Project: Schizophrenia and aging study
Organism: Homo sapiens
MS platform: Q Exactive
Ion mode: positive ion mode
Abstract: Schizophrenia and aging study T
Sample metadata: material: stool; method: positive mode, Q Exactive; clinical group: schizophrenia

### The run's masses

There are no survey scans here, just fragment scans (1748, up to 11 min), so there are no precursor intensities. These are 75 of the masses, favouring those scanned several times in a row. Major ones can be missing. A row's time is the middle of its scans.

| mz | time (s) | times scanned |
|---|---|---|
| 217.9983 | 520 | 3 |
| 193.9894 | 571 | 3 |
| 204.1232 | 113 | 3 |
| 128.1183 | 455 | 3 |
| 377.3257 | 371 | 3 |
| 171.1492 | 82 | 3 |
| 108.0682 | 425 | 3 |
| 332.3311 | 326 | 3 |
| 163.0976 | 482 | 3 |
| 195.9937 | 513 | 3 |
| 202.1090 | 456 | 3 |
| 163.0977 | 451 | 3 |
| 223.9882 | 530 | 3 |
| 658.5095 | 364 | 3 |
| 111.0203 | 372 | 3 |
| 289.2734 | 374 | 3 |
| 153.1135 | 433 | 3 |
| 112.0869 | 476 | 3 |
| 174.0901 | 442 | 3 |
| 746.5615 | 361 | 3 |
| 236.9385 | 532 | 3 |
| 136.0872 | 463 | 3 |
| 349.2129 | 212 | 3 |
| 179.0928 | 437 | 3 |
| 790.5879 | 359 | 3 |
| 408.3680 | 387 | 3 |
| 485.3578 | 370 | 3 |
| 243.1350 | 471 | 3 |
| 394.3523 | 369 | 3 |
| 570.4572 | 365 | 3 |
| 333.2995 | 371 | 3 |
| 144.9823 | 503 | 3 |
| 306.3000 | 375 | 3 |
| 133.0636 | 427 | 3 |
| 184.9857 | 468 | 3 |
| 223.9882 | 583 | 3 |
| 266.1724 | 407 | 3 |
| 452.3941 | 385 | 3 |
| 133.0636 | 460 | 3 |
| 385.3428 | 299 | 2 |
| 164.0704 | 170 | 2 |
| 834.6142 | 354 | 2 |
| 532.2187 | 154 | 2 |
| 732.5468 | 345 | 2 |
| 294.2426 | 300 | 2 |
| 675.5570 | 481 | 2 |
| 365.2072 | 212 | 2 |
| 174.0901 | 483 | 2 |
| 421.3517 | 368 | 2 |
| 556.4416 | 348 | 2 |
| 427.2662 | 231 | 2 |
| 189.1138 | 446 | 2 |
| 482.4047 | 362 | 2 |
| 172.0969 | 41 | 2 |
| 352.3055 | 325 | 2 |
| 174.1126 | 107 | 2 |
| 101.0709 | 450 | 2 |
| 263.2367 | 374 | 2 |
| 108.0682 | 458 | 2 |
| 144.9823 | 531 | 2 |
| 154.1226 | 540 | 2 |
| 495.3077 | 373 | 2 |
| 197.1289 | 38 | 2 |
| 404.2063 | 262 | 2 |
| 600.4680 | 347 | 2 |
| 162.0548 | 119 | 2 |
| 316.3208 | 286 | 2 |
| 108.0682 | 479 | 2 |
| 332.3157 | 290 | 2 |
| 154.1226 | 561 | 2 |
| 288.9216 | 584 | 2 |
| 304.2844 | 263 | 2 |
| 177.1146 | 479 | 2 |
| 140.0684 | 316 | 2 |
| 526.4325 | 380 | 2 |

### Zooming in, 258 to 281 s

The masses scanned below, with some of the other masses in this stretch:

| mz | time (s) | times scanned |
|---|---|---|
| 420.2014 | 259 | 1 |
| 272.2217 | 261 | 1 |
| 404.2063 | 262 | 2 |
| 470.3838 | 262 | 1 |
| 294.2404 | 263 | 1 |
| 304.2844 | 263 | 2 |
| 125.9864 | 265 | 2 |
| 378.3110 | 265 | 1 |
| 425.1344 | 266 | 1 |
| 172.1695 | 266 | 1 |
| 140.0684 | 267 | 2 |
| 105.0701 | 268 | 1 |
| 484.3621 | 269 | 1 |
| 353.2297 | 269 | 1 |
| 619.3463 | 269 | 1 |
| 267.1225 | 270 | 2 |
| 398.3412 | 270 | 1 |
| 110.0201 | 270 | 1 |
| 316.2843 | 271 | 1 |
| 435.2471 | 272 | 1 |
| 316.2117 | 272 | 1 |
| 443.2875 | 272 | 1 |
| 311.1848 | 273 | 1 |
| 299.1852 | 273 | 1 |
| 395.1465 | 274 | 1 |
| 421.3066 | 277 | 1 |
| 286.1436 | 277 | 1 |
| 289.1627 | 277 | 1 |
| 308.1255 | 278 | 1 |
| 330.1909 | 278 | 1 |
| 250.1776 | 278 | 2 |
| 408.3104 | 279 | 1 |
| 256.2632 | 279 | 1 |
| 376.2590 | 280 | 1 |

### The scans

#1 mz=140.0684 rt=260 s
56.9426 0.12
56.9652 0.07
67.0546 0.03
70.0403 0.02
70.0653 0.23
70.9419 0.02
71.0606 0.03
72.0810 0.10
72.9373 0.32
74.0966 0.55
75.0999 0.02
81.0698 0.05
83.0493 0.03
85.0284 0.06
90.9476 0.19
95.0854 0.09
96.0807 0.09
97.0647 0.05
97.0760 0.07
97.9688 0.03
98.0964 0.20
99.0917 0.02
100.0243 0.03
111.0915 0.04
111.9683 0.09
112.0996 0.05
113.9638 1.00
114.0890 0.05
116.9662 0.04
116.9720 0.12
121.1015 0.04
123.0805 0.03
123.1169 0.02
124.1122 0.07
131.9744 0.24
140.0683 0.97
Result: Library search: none. No formula scored well. Small ions: 72.0810 C4H10N+, 70.0653 C4H8N+. Commonly read as 70.0653 (proline immonium), though other structures fit.

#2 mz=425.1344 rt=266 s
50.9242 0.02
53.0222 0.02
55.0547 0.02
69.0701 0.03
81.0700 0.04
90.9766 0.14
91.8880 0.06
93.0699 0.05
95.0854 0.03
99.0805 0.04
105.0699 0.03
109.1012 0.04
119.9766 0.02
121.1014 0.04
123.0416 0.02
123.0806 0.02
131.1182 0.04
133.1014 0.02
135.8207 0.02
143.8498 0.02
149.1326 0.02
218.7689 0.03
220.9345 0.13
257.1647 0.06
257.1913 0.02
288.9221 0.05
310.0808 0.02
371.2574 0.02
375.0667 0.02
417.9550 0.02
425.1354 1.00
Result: Best ion formula, uncertain: C22H26KO6+. Another ion of the same compound would help confirm this.

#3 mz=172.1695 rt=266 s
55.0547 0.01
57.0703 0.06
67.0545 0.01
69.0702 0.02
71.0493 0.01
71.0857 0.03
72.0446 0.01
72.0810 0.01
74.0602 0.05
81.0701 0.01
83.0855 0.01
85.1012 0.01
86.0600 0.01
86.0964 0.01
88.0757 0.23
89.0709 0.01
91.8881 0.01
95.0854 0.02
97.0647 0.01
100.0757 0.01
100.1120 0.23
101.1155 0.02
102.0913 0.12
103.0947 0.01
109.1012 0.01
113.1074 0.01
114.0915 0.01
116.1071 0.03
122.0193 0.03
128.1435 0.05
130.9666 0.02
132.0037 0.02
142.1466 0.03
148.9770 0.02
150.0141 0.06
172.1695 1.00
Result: C10H22NO+; most likely C10H21NO as [M+H]+. No structure assigned.
Possible structures for C10H21NO [M+H]+ (probability): 0.08 N,N-Dimethyloctanamide, CCCCCCCC(=O)N(C)C | 0.05 N-pentylpentanamide, CCCCCNC(=O)CCCC | 0.05 Decanamide, CCCCCCCCCC(N)=O | 0.82 something else
Peak formulas, by exact mass: m/z 57.0703 C4H9+ | m/z 67.0545 C5H7+ | m/z 69.0702 C5H9+ | m/z 71.0857 C5H11+ | m/z 72.0810 C4H10N+ | m/z 74.0602 C3H8NO+ loss of C7H14 | m/z 83.0855 C6H11+ loss of C4H11NO | m/z 85.1012 C6H13+ loss of C4H9NO | m/z 88.0757 C4H10NO+ loss of C6H12 | m/z 95.0854 C7H11+ | m/z 100.0757 C5H10NO+ loss of C5H12 | m/z 100.1120 C6H14N+ loss of C4H8O | m/z 102.0913 C5H12NO+ loss of C5H10 | m/z 109.1012 C8H13+ | m/z 116.1071 C6H14NO+ loss of C4H8 | m/z 128.1435 C8H18N+ loss of C2H4O | m/z 172.1695 precursor

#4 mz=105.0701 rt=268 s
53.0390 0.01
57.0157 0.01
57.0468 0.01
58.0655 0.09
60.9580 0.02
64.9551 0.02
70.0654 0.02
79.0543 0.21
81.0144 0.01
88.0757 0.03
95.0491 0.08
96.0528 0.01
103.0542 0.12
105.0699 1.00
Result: Ion formula C8H9+; adduct and structure open.

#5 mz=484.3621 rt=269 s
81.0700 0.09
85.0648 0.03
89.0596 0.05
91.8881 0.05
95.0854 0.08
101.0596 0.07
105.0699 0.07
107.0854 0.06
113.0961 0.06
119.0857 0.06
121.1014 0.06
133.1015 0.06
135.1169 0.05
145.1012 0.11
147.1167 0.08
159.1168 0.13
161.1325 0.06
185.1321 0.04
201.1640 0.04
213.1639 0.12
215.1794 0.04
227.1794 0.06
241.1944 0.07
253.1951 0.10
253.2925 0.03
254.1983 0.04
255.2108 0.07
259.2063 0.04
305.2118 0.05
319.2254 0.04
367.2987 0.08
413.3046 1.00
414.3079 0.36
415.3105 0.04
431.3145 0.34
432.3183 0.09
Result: C27H50NO6+; most likely C27H46O6 as [M+NH4]+. No structure assigned. Class: Steroids and steroid derivatives.
Possible structures for C27H46O6 [M+NH4]+ (probability): 0.13 CC(CCC(O)C(C)C(=O)O)C1CCC2C3C(O)CC4CC(O)CCC4(C)C3CC(O)C12C | 0.11 CC(CCCC(C)(O)C(=O)O)C1CCC2C3C(O)CC4CC(O)CCC4(C)C3CC(O)C12C | 0.03 CC(CCC(O)C(C)C(=O)O)C1C(O)CC2C3C(O)CC4CC(O)CCC4(C)C3CCC21C | 0.73 something else
Peak formulas, by exact mass: m/z 81.0700 C6H9+ | m/z 95.0854 C7H11+ | m/z 101.0596 C5H9O2+ | m/z 105.0699 C8H9+ | m/z 107.0854 C8H11+ | m/z 113.0961 C7H13O+ | m/z 119.0857 C9H11+ | m/z 121.1014 C9H13+ | m/z 133.1015 C10H13+ | m/z 135.1169 C10H15+ | m/z 145.1012 C11H13+ | m/z 147.1167 C11H15+ | m/z 159.1168 C12H15+ | m/z 161.1325 C12H17+ | m/z 213.1639 C16H21+ | m/z 227.1794 C17H23+ | m/z 241.1944 C18H25+ | m/z 253.1951 C19H25+ | m/z 255.2108 C19H27+ | m/z 367.2987 C26H39O+ | m/z 413.3046 C27H41O3+ | m/z 431.3145 C27H43O4+ loss of 2 H2O + NH3

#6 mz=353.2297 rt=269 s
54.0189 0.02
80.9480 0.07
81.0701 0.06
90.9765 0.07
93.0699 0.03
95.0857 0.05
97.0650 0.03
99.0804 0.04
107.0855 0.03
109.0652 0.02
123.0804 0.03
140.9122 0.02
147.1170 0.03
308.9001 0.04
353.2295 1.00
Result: C18H34NaO5+; most likely C18H34O5 as [M+Na]+. No structure assigned. A better scan would help confirm this.
Peak formulas, by exact mass: m/z 81.0701 C6H9+ | m/z 93.0699 C7H9+ | m/z 95.0857 C7H11+ | m/z 97.0650 C6H9O+ | m/z 99.0804 C6H11O+ | m/z 107.0855 C8H11+ | m/z 109.0652 C7H9O+ | m/z 123.0804 C8H11O+ | m/z 147.1170 C11H15+ | m/z 353.2295 precursor

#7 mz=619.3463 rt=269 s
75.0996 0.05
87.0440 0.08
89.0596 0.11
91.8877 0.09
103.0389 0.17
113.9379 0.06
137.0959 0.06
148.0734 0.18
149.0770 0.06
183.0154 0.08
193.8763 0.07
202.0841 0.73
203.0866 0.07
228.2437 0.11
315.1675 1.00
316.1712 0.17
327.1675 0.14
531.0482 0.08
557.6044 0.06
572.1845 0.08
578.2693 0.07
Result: [M+Na]+ of C33H48N4O6, probably Stercobilinogen, CCC1C(=O)NC(Cc2[nH]c(Cc3[nH]c(CC4NC(=O)C(C)C4CC)c(C)c3CCC(=O)O)c(CCC(=O)O)c2C)C1C.
Possible structures for C33H48N4O6 [M+Na]+ (probability): 0.73 Stercobilinogen, CCC1C(=O)NC(Cc2[nH]c(Cc3[nH]c(CC4NC(=O)C(C)C4CC)c(C)c3CCC(=O)O)c(CCC(=O)O)c2C)C1C | 0.27 something else
Peak formulas, by exact mass: m/z 87.0440 C4H7O2+ | m/z 103.0389 C4H7O3+ | m/z 137.0959 C9H13O+ | m/z 148.0734 C7H11NNaO+ | m/z 183.0154 C5H3N4O4+ | m/z 202.0841 C10H13NNaO2+ | m/z 228.2437 C13H30N3+

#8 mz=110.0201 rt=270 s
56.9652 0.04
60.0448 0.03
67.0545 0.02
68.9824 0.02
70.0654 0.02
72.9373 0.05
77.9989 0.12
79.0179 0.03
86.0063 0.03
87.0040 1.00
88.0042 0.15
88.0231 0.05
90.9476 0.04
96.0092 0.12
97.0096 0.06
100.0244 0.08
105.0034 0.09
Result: Likely inorganic or metal-containing ion. A better scan would help confirm this.

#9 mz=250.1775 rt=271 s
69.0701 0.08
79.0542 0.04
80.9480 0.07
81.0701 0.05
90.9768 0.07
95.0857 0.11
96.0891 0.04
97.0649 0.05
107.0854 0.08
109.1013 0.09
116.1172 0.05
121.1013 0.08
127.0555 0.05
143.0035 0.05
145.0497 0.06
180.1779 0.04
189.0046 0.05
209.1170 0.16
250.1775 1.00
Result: Ion formula C13H25NNaO2+; adduct and structure open. Another ion of the same compound would help confirm this.

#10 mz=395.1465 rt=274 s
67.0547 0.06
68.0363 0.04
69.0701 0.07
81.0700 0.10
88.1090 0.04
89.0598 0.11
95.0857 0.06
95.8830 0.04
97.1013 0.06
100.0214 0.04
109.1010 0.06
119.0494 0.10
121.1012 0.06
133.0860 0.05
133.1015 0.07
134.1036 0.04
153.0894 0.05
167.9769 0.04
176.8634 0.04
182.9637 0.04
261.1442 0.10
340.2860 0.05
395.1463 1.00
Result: Best ion formula, uncertain: C21H24NaO6+.
Peak formulas, by exact mass: m/z 67.0547 C5H7+ | m/z 69.0701 C5H9+ | m/z 81.0700 C6H9+ | m/z 95.0857 C7H11+ | m/z 97.1013 C7H13+ | m/z 109.1010 C8H13+ | m/z 119.0494 C8H7O+ | m/z 121.1012 C9H13+ | m/z 133.1015 C10H13+ | m/z 153.0894 C7H14NaO2+ | m/z 395.1463 precursor

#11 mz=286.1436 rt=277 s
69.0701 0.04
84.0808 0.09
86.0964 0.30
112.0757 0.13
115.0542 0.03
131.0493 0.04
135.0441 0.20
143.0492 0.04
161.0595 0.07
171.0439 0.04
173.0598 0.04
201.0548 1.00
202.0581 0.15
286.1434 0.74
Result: Putatively Piperine (C17H19NO3, [M+H]+): O=C(C=CC=Cc1ccc2c(c1)OCO2)N1CCCCC1 Stereochemistry is not determined. Belongs to Alkaloids and derivatives.
Peak formulas, by exact mass: m/z 69.0701 C5H9+ | m/z 84.0808 C5H10N+ tetrahydropyridinium (piperidine type) | m/z 86.0964 C5H12N+ (piece *N1CCCCC1) | m/z 112.0757 C6H10NO+ (piece *C(=O)N1CCCCC1) | m/z 115.0542 C9H7+ | m/z 135.0441 C8H7O2+ | m/z 143.0492 C10H7O+ | m/z 171.0439 C11H7O2+ | m/z 173.0598 C11H9O2+ (piece *C=CC=Cc1ccc2c(c1)OCO2) | m/z 201.0548 C12H9O3+ (piece *C(=O)C=CC=Cc1ccc2c(c1)OCO2) | m/z 286.1434 precursor

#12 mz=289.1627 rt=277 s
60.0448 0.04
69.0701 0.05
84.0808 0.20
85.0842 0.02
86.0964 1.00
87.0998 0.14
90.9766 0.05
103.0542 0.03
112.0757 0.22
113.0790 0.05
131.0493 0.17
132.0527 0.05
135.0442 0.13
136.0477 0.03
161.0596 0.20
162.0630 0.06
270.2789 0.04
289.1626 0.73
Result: [M+H]+ of C17H21NO3; a weak lead is Piperanine, O=C(C=CCCc1ccc2c(c1)OCO2)N1CCCCC1 or something close to it. Class: Benzodioxoles. What was isolated is the M+1 isotope of that ion.

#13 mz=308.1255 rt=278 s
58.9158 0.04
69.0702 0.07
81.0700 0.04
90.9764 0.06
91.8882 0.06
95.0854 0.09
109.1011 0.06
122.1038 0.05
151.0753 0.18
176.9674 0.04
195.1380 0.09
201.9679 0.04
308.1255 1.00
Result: Elutes with scan 11, and the two masses fit one molecule, C17H19NO3, as [M+H]+ there and [M+Na]+ here. [M+Na]+ of C17H19NO3, probably Piperine, O=C(C=CC=Cc1ccc2c(c1)OCO2)N1CCCCC1. Class: Benzodioxoles. Another ion of the same compound would help confirm this.
Peak formulas, by exact mass: m/z 69.0702 C5H9+ | m/z 81.0700 C6H9+ | m/z 95.0854 C7H11+ | m/z 109.1011 C8H13+ | m/z 151.0753 C9H11O2+ | m/z 308.1255 precursor

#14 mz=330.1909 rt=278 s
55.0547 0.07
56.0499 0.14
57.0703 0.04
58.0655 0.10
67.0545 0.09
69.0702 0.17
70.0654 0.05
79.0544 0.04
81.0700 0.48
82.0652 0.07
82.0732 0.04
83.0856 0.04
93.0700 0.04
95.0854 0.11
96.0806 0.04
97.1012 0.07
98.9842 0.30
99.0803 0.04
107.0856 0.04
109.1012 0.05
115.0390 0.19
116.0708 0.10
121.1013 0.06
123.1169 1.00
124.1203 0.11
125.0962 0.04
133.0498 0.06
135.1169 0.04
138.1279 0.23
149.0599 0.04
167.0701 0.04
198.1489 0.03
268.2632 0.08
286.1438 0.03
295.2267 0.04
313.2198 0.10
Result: C16H28NO6+; most likely C16H27NO6 as [M+H]+. No structure assigned. Class: Fatty Acyls.
Peak formulas, by exact mass: m/z 55.0547 C4H7+ | m/z 56.0499 C3H6N+ | m/z 58.0655 C3H8N+ | m/z 67.0545 C5H7+ | m/z 69.0702 C5H9+ | m/z 70.0654 C4H8N+ | m/z 81.0700 C6H9+ | m/z 82.0652 C5H8N+ | m/z 83.0856 C6H11+ | m/z 93.0700 C7H9+ | m/z 95.0854 C7H11+ | m/z 96.0806 C6H10N+ | m/z 97.1012 C7H13+ | m/z 99.0803 C6H11O+ | m/z 109.1012 C8H13+ | m/z 115.0390 C5H7O3+ | m/z 116.0708 C5H10NO2+ | m/z 121.1013 C9H13+ | m/z 123.1169 C9H15+ | m/z 125.0962 C8H13O+ | m/z 133.0498 C5H9O4+ | m/z 138.1279 C9H16N+ | m/z 149.0599 C9H9O2+ | m/z 167.0701 C9H11O3+

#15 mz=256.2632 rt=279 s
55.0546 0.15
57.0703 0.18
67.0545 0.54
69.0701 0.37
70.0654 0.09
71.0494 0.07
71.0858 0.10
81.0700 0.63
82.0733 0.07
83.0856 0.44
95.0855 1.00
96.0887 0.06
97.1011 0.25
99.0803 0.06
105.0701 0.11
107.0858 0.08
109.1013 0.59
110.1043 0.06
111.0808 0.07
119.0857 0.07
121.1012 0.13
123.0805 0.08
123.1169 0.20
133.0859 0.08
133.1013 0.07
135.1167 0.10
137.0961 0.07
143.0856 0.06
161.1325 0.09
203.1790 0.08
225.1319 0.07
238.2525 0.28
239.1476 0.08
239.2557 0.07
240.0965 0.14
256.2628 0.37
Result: Ion formula C16H34NO+; adduct and structure open.
Peak formulas, by exact mass: m/z 55.0546 C4H7+ | m/z 57.0703 C4H9+ | m/z 67.0545 C5H7+ | m/z 69.0701 C5H9+ | m/z 70.0654 C4H8N+ | m/z 71.0494 C4H7O+ | m/z 71.0858 C5H11+ | m/z 81.0700 C6H9+ | m/z 83.0856 C6H11+ | m/z 95.0855 C7H11+ | m/z 97.1011 C7H13+ | m/z 99.0803 C6H11O+ | m/z 107.0858 C8H11+ | m/z 109.1013 C8H13+ | m/z 111.0808 C7H11O+ | m/z 121.1012 C9H13+ | m/z 123.1169 C9H15+ | m/z 135.1167 C10H15+ | m/z 238.2525 C16H32N+ loss of H2O | m/z 256.2628 precursor

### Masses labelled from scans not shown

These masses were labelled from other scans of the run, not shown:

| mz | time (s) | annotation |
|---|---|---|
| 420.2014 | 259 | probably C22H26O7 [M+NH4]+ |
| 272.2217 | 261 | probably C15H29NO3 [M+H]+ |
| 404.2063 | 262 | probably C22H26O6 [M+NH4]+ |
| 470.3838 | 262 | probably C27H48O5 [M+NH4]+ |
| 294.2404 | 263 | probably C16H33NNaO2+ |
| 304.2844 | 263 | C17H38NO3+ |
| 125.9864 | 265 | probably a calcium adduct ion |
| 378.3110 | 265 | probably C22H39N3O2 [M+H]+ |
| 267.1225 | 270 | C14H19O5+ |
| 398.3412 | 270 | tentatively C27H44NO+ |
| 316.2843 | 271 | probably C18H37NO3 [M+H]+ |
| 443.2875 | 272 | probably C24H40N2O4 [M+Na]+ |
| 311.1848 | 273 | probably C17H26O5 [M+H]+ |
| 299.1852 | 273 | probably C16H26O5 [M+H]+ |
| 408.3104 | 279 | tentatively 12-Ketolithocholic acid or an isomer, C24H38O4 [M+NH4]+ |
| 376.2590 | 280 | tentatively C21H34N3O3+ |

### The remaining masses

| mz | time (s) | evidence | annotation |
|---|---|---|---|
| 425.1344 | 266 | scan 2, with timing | probably [M+K]+ of the molecule that gives 404.2063 (C22H26O6) |
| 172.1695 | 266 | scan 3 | probably C10H21NO [M+H]+ |
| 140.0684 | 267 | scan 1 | unassigned |
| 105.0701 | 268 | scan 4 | probably C8H9+ |
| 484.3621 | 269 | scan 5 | probably C27H46O6 [M+NH4]+ |
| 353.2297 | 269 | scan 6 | probably C18H34O5 [M+Na]+ |
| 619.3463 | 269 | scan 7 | likely Stercobilinogen, C33H48N4O6 [M+Na]+ |
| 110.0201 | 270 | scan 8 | probably an inorganic or metal-containing ion |
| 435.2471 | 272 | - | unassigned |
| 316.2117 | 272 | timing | probably [M+NH4]+ of the molecule that gives 299.1852 (C16H26O5) |
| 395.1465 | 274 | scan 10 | tentatively C21H24NaO6+ |
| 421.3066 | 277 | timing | probably [M+H]+ of the molecule that gives 443.2875 (C24H40N2O4) |
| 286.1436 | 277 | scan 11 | putatively Piperine, C17H19NO3 [M+H]+ |
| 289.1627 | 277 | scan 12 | perhaps an isotope peak of C17H22NO3+ |
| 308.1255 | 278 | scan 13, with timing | probably [M+Na]+ of the molecule that gives 286.1436 (putatively Piperine) |
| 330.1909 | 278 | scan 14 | probably C16H27NO6 [M+H]+ |
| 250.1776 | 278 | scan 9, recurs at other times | probably C13H25NNaO2+ (perhaps background, or a peak's tail) |
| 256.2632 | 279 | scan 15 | C16H34NO+ |

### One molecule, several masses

- At 262 s, 2 masses probably come from one molecule, C22H26O6: 404.2063 [M+NH4]+ and 425.1344 [M+K]+.
- At 272 s, 2 masses probably come from one molecule, C24H40N2O4: 443.2875 [M+Na]+ and 421.3066 [M+H]+.
- At 273 s, 2 masses probably come from one molecule, C16H26O5: 299.1852 [M+H]+ and 316.2117 [M+NH4]+.
- At 277 s, 2 masses probably come from one molecule, putatively Piperine (C17H19NO3): 286.1436 [M+H]+ and 308.1255 [M+Na]+.